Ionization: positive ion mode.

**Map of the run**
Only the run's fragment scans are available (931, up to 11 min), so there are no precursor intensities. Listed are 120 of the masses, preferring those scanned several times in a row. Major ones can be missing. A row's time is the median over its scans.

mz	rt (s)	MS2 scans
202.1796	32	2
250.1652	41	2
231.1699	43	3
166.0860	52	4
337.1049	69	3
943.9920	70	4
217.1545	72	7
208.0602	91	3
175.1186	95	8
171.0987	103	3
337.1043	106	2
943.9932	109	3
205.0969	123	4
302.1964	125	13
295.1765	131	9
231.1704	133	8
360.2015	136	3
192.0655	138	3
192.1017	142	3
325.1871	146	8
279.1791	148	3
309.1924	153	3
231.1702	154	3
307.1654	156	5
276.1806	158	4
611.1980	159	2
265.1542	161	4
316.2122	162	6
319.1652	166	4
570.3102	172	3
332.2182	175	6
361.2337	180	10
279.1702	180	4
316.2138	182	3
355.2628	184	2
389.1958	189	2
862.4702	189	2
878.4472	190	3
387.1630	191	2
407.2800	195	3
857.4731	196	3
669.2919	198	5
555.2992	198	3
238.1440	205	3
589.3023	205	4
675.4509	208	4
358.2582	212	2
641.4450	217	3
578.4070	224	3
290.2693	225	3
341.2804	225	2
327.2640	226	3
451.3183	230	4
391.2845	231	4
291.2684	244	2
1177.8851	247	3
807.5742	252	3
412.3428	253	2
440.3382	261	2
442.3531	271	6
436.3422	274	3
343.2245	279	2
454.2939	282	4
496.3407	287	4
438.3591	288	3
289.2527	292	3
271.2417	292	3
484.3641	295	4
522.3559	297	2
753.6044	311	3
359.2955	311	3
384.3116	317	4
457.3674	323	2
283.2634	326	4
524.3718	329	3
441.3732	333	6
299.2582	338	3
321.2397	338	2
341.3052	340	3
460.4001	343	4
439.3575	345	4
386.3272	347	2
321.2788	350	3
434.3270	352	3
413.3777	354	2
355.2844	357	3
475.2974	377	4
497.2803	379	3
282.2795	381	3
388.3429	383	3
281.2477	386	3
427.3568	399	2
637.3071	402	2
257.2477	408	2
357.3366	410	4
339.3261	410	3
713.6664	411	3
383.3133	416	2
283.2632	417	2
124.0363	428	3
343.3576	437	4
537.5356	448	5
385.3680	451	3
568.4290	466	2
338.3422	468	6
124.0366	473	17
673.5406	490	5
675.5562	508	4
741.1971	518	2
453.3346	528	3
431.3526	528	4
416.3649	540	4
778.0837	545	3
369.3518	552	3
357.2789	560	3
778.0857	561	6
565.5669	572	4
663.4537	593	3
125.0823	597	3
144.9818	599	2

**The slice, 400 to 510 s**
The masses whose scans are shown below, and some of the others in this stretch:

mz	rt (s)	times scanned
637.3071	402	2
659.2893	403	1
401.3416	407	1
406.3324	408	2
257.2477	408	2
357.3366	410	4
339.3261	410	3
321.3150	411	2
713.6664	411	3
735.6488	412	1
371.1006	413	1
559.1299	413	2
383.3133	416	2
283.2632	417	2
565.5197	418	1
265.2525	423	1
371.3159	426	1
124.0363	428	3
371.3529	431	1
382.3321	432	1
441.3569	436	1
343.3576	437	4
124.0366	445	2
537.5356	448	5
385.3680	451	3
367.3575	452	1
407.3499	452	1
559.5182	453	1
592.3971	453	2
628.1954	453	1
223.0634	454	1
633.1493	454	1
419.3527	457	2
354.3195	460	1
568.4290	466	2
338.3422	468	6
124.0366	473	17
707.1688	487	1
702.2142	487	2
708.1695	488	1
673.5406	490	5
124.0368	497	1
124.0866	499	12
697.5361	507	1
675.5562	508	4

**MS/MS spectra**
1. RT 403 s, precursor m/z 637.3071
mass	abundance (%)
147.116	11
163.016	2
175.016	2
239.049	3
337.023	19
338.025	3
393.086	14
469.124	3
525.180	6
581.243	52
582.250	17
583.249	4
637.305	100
Tentative composition C33H51O8P2+.
Ranked candidates for C33H50O8P2 [M+H]+: 47% CC(C)(C)c1ccc(OP2(=O)OCC3(CO2)COP(=O)(Oc2ccc(C(C)(C)C)cc2C(C)(C)C)OC3)c(C(C)(C)C)c1; 53% other
Peak assignments: 637.305 C33H51O8P2+ precursor; 582.250 C29H44O8P2+•; 581.243 C29H43O8P2+; 525.180 C25H35O8P2+; 393.086 C15H23O8P2+; 337.023 C11H15O8P2+; 163.016 C5H8O4P+; 147.116 C11H15+

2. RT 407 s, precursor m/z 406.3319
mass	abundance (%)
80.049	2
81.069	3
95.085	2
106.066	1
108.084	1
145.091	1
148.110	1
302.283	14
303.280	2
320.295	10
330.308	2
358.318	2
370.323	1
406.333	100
The ion is C25H44NO3+.
Peak assignments: 406.333 C25H44NO3+ precursor; 320.295 C21H38NO+; 302.283 C21H36N+; 106.066 C7H8N+; 95.085 C7H11+; 81.069 C6H9+; 80.049 C5H6N+

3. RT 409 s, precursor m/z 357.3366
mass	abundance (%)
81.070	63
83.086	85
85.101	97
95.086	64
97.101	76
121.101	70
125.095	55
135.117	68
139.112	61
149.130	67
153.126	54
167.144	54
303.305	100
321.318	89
C22H45O3+; most likely C22H44O3 as [M+H]+. No structure assigned. Class: Fatty Acyls.
Ranked candidates for C22H44O3 [M+H]+: 31% 22-hydroxydocosanoate, O=C(O)CCCCCCCCCCCCCCCCCCCCCO; 3% 9-hydroxydocosanoic acid, CCCCCCCCCCCCCC(O)CCCCCCCC(=O)O; 66% other
Peak assignments: 303.305 C22H39+; 139.112 C9H15O+; 135.117 C10H15+; 121.101 C9H13+; 97.101 C7H13+; 95.086 C7H11+; 85.101 C6H13+; 83.086 C6H11+; 81.070 C6H9+

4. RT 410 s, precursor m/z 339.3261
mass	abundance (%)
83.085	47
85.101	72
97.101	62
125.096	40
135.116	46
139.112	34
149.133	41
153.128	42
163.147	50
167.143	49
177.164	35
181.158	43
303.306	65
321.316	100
Appears at about the same time as scan 3, and together they fit one molecule, C22H44O3, as [M+H]+ there and [M+H-H2O]+ here. So this ion is probably C22H43O2+.
Peak assignments: 321.316 C22H41O+; 181.158 C12H21O+; 177.164 C13H21+; 167.143 C11H19O+; 163.147 C12H19+; 153.128 C10H17O+; 149.133 C11H17+; 139.112 C9H15O+; 135.116 C10H15+; 125.096 C8H13O+; 97.101 C7H13+; 85.101 C6H13+; 83.085 C6H11+

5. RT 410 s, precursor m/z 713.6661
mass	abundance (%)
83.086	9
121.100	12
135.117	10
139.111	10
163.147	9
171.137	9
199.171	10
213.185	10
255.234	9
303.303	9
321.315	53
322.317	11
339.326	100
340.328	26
Elutes with scan 3, and the two masses fit one molecule, C22H44O3, as [M+H]+ there and [2M+H]+ here. The ion is then C44H89O6+.
Peak assignments: 339.326 C22H43O2+; 321.315 C22H41O+; 303.303 C22H39+; 213.185 C13H25O2+; 171.137 C10H19O2+; 163.147 C12H19+; 139.111 C9H15O+; 135.117 C10H15+; 121.100 C9H13+; 83.086 C6H11+

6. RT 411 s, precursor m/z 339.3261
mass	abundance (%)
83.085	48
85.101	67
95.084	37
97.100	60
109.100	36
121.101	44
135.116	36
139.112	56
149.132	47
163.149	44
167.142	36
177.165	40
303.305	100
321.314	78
Elutes with scan 3, and together they fit one molecule, C22H44O3, as [M+H]+ there and [M+H-H2O]+ here. The ion is then C22H43O2+.
Peak assignments: 321.314 C22H41O+; 303.305 C22H39+; 167.142 C11H19O+; 149.132 C11H17+; 139.112 C9H15O+; 135.116 C10H15+; 121.101 C9H13+; 109.100 C8H13+; 97.100 C7H13+; 85.101 C6H13+; 83.085 C6H11+

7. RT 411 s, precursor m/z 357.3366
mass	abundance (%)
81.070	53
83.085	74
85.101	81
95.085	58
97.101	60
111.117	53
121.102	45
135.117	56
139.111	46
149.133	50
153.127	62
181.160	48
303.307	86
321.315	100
C22H45O3+; most likely C22H44O3 as [M+H]+. No structure assigned. Class: Fatty Acyls.
Ranked candidates for C22H44O3 [M+H]+: 31% 22-hydroxydocosanoate, O=C(O)CCCCCCCCCCCCCCCCCCCCCO; 3% 9-hydroxydocosanoic acid, CCCCCCCCCCCCCC(O)CCCCCCCC(=O)O; 66% other
Peak assignments: 321.315 C22H41O+; 153.127 C10H17O+; 149.133 C11H17+; 139.111 C9H15O+; 135.117 C10H15+; 121.102 C9H13+; 111.117 C8H15+; 97.101 C7H13+; 95.085 C7H11+; 85.101 C6H13+; 83.085 C6H11+; 81.070 C6H9+

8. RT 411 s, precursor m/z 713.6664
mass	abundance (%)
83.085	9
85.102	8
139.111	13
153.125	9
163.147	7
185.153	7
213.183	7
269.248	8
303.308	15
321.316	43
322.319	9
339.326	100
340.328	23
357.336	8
Appears at about the same time as scan 3, and together they fit one molecule, C22H44O3, as [M+H]+ there and [2M+H]+ here. The ion is then C44H89O6+.
Peak assignments: 357.336 C22H45O3+; 339.326 C22H43O2+; 321.316 C22H41O+; 185.153 C11H21O2+; 163.147 C12H19+; 139.111 C9H15O+; 85.102 C6H13+; 83.085 C6H11+

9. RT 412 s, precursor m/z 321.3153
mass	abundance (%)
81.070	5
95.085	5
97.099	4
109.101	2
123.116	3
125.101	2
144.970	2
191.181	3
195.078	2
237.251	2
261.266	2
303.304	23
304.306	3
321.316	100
Appears at about the same time as scan 3, and the two masses fit one molecule, C22H44O3, as [M+H]+ there and [M+H-2H2O]+ here. That would make the ion C22H41O+.
Peak assignments: 321.316 C22H41O+ precursor; 303.304 C22H39+; 123.116 C9H15+; 109.101 C8H13+; 95.085 C7H11+; 81.070 C6H9+

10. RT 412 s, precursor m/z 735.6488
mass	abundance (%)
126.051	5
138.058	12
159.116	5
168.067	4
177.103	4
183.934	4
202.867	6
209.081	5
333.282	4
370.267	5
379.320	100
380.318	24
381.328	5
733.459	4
Comes out with scan 3, and the two masses fit one molecule, C22H44O3, as [M+H]+ there and [2M+Na]+ here. The ion is then C44H88NaO6+.
Peak assignments: 379.320 C24H43O3+; 159.116 C12H15+

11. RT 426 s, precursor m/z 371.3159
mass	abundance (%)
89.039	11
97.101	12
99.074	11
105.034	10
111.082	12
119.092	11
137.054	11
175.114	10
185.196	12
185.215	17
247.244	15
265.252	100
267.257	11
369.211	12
The ion is C22H43O4+. Much of the strong signal is not assigned to this ion.

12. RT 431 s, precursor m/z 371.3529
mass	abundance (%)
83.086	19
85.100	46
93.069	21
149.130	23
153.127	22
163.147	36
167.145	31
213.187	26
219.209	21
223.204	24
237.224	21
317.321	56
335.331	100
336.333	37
Tentative composition C23H47O3+.

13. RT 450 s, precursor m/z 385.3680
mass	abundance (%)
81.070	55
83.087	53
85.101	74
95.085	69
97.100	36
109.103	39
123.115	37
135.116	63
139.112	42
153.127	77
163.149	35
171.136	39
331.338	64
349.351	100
Tentative composition C24H49O3+. This scan alone may not settle the call.

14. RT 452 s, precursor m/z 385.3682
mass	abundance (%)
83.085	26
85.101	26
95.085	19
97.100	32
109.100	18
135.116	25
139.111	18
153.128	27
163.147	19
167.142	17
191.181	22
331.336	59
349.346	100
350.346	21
C24H49O3+; most likely C24H48O3 as [M+H]+. No structure assigned. Class: Fatty Acyls.
Ranked candidates for C24H48O3 [M+H]+: 32% 24-hydroxytetracosanoate, O=C(O)CCCCCCCCCCCCCCCCCCCCCCCO; 3% 17-hydroxytetracosanoic acid, CCCCCCCC(O)CCCCCCCCCCCCCCCC(=O)O; 65% other
Peak assignments: 349.346 C24H45O+; 331.336 C24H43+; 167.142 C11H19O+; 163.147 C12H19+; 153.128 C10H17O+; 139.111 C9H15O+; 135.116 C10H15+; 95.085 C7H11+; 85.101 C6H13+; 83.085 C6H11+

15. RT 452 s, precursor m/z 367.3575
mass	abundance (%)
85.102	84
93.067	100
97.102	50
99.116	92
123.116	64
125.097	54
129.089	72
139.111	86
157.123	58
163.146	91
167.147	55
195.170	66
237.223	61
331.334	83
Comes out with scan 14, and the two masses fit one molecule, C24H48O3, as [M+H]+ there and [M+H-H2O]+ here. So this ion is probably C24H47O2+.

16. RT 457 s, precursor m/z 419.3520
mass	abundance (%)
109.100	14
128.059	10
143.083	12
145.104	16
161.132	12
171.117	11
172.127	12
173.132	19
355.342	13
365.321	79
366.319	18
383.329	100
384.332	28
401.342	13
Mass differences fit 2 H2O to 383.329. Ranked ion formulas (unconfirmed): C27H47O3+ 0.92. If C27H47O3+: assigned ions: 401.342 C27H45O2+, 383.329 C27H43O+, 365.321 C27H41+, 173.132 C13H17+, 171.117 C13H15+, 161.132 C12H17+, 109.100 C8H13+.

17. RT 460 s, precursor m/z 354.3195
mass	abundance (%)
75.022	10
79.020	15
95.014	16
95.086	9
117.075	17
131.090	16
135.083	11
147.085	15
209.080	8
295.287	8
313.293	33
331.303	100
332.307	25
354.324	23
Fragments with one fitting formula: 95.086 C7H11+.

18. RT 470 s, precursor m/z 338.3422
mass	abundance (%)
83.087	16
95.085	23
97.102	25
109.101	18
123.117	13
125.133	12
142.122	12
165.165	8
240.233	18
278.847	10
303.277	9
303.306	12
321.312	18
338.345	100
Fragments with one fitting formula: 142.122 C8H16NO+, 125.133 C9H17+, 123.117 C9H15+, 109.101 C8H13+, 95.085 C7H11+.

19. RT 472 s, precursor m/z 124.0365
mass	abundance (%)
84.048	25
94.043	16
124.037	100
Tentative composition C4H7NNaO2+. This scan alone may not settle the call.

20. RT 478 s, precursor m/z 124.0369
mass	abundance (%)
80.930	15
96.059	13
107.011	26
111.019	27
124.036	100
Tentative composition C4H7NNaO2+.

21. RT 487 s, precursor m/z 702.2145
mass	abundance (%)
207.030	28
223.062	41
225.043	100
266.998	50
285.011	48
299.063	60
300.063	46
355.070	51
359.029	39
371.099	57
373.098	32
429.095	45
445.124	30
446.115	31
No annotation.

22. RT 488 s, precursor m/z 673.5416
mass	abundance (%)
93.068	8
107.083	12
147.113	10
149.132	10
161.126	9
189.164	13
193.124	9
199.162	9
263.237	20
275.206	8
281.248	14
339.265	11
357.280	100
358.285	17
The ion is C42H73O6+. This scan alone may not settle the call.

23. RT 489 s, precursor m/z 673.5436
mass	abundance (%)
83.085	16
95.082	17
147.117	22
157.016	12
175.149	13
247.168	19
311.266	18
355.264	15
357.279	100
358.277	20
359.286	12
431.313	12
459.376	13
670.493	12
C42H73O6+; most likely C42H72O6 as [M+H]+. No structure assigned. Class: Steroids and steroid derivatives. This scan alone may not settle the call.
Peak assignments: 431.313 C27H43O4+; 357.279 C24H37O2+; 247.168 C16H23O2+; 147.117 C11H15+; 83.085 C6H11+

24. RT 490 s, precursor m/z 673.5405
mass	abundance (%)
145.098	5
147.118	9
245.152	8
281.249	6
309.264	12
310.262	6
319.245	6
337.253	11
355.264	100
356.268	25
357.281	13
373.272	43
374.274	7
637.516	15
C42H73O6+; most likely C42H72O6 as [M+H]+. No structure assigned. Class: Steroids and steroid derivatives. This scan alone may not settle the call.
Peak assignments: 637.516 C42H69O4+; 373.272 C24H37O3+; 355.264 C24H35O2+; 337.253 C24H33O+

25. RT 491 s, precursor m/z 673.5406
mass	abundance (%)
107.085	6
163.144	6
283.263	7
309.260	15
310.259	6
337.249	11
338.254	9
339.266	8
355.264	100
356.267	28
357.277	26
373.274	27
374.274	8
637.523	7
C42H73O6+; most likely C42H72O6 as [M+H]+. No structure assigned. This scan alone may not settle the call.
Ranked candidates for C42H72O6 [M+H]+: 5% CCCCCCC(O)CCCCCCCCCCC(=O)OC1CCC2(C)C(CCC3C2CC(=O)C2(C)C(C(C)CCC(=O)O)CCC32)C1 (in silico); 3% CCCCCCCCC=CCCCCCCCC(=O)OC1CCC2(C)C(C1)CC(O)C1C2CC(O)C2(C)C(C(C)CCC(=O)O)CCC12; 3% CCCCCCC(O)CCCCCCCCCCC(=O)OC1CCC2(C)C(C1)C(=O)CC1C2CCC2(C)C(C(C)CCC(=O)O)CCC12 (in silico); 89% other
Peak assignments: 373.274 C24H37O3+; 357.277 C24H37O2+; 355.264 C24H35O2+; 283.263 C18H35O2+; 107.085 C8H11+

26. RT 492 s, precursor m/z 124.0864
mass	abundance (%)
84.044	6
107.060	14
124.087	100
C6H10N3+; most likely C6H9N3 as [M+H]+. No structure assigned. This scan alone may not settle the call.
Ranked candidates for C6H9N3 [M+H]+: 32% 2-amino-4,6-dimethylpyrimidine, Cc1cc(C)nc(N)n1; 8% benzene-1,3,5-triamine, Nc1cc(N)cc(N)c1; 6% 2,5-dimethylpyrimidin-4-amine, Cc1ncc(C)c(N)n1; 54% other
Peak assignments: 124.087 C6H10N3+ precursor; 107.060 C6H7N2+

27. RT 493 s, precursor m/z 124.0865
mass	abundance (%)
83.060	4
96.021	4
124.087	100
The ion is C6H10N3+. This scan alone may not settle the call.

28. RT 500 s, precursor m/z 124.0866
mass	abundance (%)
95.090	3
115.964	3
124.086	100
The ion is C6H10N3+. This scan alone may not settle the call.

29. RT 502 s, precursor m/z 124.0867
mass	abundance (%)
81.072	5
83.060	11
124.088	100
The ion is C6H10N3+. This scan alone may not settle the call.
Peak assignments: 124.088 C6H10N3+ precursor; 83.060 C4H7N2+

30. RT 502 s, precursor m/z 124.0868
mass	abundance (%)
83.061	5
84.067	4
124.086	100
The ion is C6H10N3+. This scan alone may not settle the call.

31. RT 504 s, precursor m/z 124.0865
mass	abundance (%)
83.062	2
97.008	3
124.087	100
Tentative composition C6H10N3+. This scan alone may not settle the call.

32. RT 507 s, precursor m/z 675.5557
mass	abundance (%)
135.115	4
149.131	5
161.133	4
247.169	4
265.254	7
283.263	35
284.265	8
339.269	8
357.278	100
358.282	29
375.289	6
C42H75O6+; most likely C42H74O6 as [M+H]+. No structure assigned.
Ranked candidates for C42H74O6 [M+H]+: 8% CCCCCCC(O)CCCCCCCCCCC(=O)OC1CCC2(C)C(CCC3C2CC(O)C2(C)C(C(C)CCC(=O)O)CCC32)C1 (in silico); 6% CCCCCCC(O)CCCCCCCCCCC(=O)OC1CCC2(C)C(C1)CC(O)C1C2CCC2(C)C(C(C)CCC(=O)O)CCC12 (in silico); 86% other
Peak assignments: 375.289 C24H39O3+; 357.278 C24H37O2+; 283.263 C18H35O2+; 247.169 C16H23O2+

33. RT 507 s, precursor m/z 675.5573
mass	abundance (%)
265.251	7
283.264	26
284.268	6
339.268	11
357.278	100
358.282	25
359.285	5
C42H75O6+; most likely C42H74O6 as [M+H]+. No structure assigned. Class: Steroids and steroid derivatives.
Ranked candidates for C42H74O6 [M+H]+: 8% CCCCCCC(O)CCCCCCCCCCC(=O)OC1CCC2(C)C(CCC3C2CC(O)C2(C)C(C(C)CCC(=O)O)CCC32)C1 (in silico); 6% CCCCCCC(O)CCCCCCCCCCC(=O)OC1CCC2(C)C(C1)CC(O)C1C2CCC2(C)C(C(C)CCC(=O)O)CCC12 (in silico); 86% other
Peak assignments: 357.278 C24H37O2+; 339.268 C24H35O+; 265.251 C18H33O+

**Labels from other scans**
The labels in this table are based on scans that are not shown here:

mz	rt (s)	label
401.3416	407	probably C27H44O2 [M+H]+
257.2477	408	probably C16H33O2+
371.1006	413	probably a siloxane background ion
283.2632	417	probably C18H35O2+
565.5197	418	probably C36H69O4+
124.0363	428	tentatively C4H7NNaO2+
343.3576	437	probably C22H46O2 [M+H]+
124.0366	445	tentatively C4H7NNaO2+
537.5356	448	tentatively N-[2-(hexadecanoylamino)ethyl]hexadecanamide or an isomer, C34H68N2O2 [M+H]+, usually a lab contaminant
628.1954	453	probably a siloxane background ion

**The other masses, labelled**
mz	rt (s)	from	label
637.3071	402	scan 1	tentatively C33H51O8P2+
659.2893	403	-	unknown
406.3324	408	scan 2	C25H44NO3+
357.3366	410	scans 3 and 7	probably C22H44O3 [M+H]+
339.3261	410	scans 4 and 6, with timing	probably [M+H-H2O]+ of the molecule that gives 357.3366 (C22H44O3)
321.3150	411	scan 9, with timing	probably [M+H-2H2O]+ of the molecule that gives 357.3366 (C22H44O3)
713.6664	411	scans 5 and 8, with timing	probably [2M+H]+ of the molecule that gives 357.3366 (C22H44O3)
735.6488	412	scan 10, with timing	probably [2M+Na]+ of the molecule that gives 357.3366 (C22H44O3)
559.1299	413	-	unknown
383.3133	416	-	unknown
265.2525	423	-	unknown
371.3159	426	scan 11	probably C22H43O4+ (the spectrum may be mixed)
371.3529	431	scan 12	tentatively C23H47O3+
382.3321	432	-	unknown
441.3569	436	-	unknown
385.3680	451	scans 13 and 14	probably C24H48O3 [M+H]+
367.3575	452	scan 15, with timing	probably [M+H-H2O]+ of the molecule that gives 385.3680 (C24H48O3)
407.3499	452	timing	probably [M+Na]+ of the molecule that gives 385.3680 (C24H48O3)
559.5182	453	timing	probably [M+Na]+ of the molecule that gives 537.5356 (tentatively N-[2-(hexadecanoylamino)ethyl]hexadecanamide or an isomer), usually a lab contaminant
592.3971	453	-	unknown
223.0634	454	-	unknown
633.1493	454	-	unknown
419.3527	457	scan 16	unknown
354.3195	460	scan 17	unknown
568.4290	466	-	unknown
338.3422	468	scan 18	unknown
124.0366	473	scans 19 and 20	tentatively C4H7NNaO2+
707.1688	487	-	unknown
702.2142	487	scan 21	unknown
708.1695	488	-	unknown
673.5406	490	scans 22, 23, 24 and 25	probably C42H72O6 [M+H]+
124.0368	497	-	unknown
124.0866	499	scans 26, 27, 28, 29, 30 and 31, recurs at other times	probably C6H9N3 [M+H]+ (perhaps background, or a peak's tail)
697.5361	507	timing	probably [M+Na]+ of the molecule that gives 675.5562 (C42H74O6)
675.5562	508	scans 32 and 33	probably C42H74O6 [M+H]+

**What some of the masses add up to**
- At 410 s, 5 masses probably come from one molecule, C22H44O3: 357.3366 [M+H]+, 339.3261 [M+H-H2O]+, 321.3150 [M+H-2H2O]+, 713.6664 [2M+H]+ and 735.6488 [2M+Na]+.
- At 448 s, 2 masses probably come from one molecule, tentatively N-[2-(hexadecanoylamino)ethyl]hexadecanamide or an isomer (C34H68N2O2), usually a lab contaminant: 537.5356 [M+H]+ and 559.5182 [M+Na]+.
- At 451 s, 3 masses probably come from one molecule, C24H48O3: 385.3680 [M+H]+, 407.3499 [M+Na]+ and 367.3575 [M+H-H2O]+.
- At 508 s, 2 masses probably come from one molecule, C42H74O6: 675.5562 [M+H]+ and 697.5361 [M+Na]+.